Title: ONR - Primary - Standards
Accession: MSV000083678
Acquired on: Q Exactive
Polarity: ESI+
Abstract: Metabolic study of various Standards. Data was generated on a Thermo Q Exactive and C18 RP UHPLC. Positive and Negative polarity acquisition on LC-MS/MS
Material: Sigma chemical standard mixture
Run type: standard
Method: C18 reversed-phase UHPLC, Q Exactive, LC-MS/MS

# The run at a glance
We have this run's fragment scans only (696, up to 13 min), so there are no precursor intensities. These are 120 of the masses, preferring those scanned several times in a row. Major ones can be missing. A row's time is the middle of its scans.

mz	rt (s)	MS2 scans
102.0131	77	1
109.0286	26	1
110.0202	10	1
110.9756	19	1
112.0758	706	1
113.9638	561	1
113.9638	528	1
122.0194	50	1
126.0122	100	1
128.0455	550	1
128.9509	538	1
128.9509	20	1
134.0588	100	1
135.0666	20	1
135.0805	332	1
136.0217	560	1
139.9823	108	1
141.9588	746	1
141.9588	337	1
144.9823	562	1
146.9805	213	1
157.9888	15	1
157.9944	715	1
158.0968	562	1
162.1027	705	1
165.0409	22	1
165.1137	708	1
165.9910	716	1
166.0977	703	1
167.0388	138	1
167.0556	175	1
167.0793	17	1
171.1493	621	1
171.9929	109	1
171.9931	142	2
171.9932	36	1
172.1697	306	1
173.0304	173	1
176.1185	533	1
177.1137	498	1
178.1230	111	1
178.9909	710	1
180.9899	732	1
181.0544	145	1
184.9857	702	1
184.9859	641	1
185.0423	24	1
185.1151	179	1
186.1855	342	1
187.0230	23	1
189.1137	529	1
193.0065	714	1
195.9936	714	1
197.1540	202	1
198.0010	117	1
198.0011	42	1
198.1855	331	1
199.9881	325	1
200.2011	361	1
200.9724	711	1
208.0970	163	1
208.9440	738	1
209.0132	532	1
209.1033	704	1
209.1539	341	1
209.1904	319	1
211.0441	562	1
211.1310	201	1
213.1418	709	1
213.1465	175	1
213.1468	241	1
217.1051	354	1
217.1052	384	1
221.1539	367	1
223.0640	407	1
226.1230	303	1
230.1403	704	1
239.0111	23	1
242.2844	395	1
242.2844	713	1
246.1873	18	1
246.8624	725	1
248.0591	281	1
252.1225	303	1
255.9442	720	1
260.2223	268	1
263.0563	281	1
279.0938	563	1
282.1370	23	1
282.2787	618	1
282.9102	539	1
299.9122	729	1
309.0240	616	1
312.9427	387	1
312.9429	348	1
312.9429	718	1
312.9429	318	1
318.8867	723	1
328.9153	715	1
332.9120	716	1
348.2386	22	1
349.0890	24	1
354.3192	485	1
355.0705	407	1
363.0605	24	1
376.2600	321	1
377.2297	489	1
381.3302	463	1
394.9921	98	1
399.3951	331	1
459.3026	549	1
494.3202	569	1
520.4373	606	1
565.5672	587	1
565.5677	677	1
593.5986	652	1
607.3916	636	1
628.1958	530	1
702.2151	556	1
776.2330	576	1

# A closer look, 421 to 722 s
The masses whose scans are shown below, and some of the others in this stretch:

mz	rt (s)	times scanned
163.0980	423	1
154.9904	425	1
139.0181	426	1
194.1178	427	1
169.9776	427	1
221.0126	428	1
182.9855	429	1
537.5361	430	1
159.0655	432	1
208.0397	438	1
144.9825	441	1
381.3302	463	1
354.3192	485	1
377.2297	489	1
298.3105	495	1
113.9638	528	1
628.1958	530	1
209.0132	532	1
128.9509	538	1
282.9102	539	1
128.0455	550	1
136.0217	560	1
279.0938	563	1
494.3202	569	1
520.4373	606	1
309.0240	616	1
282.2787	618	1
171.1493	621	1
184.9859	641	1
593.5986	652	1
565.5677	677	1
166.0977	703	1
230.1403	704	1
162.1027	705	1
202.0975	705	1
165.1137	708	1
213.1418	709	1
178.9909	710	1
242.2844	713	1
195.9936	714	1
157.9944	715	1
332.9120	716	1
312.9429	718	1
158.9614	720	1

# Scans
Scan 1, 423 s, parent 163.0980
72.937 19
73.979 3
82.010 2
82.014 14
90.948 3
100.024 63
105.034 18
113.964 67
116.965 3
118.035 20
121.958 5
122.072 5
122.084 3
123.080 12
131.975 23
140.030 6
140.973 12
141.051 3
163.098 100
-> Tentative composition C8H11N4+. The call may need more than this one scan. Some main peaks are unassigned, so the spectrum may be mixed.

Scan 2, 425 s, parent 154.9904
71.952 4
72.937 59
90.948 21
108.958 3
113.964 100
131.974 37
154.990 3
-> Reads as inorganic or metal-containing ion. Confidence 0.80.

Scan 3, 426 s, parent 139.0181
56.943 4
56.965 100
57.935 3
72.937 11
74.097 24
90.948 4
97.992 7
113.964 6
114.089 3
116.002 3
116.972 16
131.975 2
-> Reads as inorganic or metal-containing ion. Confidence 0.80.

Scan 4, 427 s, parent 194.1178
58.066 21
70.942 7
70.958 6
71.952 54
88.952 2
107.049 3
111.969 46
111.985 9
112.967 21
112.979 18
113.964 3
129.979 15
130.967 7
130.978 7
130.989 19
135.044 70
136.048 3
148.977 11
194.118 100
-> C11H16NO2+; most likely C11H16NO2 as [M]+. No structure assigned.

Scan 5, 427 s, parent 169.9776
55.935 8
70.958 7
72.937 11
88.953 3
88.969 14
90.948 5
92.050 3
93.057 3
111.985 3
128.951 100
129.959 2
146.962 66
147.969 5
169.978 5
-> Reads as inorganic or metal-containing ion. Confidence 0.80.

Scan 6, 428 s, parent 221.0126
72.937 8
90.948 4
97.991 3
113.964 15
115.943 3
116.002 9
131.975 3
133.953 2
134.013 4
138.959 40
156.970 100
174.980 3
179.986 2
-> Reads as inorganic or metal-containing ion. Confidence 0.80.

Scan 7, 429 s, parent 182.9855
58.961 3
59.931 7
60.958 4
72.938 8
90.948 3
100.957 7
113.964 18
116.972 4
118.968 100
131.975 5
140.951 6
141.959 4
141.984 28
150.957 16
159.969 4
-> Reads as inorganic or metal-containing ion. Confidence 0.80.

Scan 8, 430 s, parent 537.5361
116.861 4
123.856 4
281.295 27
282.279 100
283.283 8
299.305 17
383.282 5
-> Tentatively N-[2-(hexadecanoylamino)ethyl]hexadecanamide, CCCCCCCCCCCCCCCC(=O)NCCNC(=O)CCCCCCCCCCCCCCC or a related isomer (C34H68N2O2, [M+H]+). Confidence 0.68. Class: Fatty Acyls.
Peak assignments:
  281.295 C18H37N2+
  282.279 C18H36NO+
  299.305 C18H39N2O+

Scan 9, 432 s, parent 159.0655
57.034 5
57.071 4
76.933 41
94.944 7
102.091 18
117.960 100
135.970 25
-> Reads as inorganic or metal-containing ion. Confidence 0.80.

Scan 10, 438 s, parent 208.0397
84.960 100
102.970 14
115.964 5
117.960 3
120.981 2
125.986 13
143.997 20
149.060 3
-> Probably not a sample metabolite as such: calcium adduct ion, CaC7H10N3O2+. Confidence 0.80.

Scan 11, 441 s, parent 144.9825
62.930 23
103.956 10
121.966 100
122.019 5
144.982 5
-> Reads as inorganic or metal-containing ion. Confidence 0.80.

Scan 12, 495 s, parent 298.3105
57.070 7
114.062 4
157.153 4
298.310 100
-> The ion is C19H40NO+.

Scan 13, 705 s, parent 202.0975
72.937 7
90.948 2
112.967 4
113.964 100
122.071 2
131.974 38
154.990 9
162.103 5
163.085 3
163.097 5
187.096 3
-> No confident match or formula.

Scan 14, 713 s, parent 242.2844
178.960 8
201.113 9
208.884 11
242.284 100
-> The ion is C16H36N+.

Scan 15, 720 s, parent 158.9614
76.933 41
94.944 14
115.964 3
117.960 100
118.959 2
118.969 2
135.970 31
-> Reads as salt cluster ion. Confidence 0.80.

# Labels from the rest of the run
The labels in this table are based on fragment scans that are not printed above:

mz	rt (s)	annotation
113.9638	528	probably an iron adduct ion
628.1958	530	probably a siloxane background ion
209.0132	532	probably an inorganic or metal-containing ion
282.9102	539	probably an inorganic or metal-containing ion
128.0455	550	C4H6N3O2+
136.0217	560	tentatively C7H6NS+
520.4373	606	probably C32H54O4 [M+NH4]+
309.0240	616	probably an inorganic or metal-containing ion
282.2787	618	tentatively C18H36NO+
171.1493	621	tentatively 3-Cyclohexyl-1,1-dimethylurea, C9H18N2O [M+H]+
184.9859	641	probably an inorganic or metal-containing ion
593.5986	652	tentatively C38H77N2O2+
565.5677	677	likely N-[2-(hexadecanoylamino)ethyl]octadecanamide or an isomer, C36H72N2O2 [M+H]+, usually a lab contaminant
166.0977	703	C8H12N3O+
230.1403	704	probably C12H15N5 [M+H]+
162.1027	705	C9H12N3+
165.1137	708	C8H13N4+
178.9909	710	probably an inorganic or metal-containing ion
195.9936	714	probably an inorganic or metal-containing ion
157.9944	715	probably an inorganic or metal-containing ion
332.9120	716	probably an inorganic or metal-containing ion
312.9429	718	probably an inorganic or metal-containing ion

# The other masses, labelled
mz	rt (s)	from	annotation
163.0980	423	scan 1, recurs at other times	tentatively C8H11N4+ (the spectrum may be mixed) (perhaps background, or a peak's tail)
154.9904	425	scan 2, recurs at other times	probably an inorganic or metal-containing ion (perhaps background, or a peak's tail)
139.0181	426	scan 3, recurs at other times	probably an inorganic or metal-containing ion (perhaps background, or a peak's tail)
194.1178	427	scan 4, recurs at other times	probably C11H16NO2 [M]+ (perhaps background, or a peak's tail)
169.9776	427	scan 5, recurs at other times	probably an inorganic or metal-containing ion (perhaps background, or a peak's tail)
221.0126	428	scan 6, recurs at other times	probably an inorganic or metal-containing ion (perhaps background, or a peak's tail)
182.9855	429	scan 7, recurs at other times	probably an inorganic or metal-containing ion (perhaps background, or a peak's tail)
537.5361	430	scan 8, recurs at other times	tentatively N-[2-(hexadecanoylamino)ethyl]hexadecanamide or an isomer, C34H68N2O2 [M+H]+, usually a lab contaminant (perhaps background, or a peak's tail)
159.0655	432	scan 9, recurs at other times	probably an inorganic or metal-containing ion (perhaps background, or a peak's tail)
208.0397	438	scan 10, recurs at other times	probably a calcium adduct ion (perhaps background, or a peak's tail)
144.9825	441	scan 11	probably an inorganic or metal-containing ion
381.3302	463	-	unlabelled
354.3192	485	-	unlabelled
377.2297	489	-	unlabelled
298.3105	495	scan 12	probably C19H40NO+
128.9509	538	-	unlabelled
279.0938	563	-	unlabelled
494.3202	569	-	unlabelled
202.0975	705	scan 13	unlabelled
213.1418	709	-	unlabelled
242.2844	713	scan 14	probably C16H36N+
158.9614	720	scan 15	probably a salt cluster ion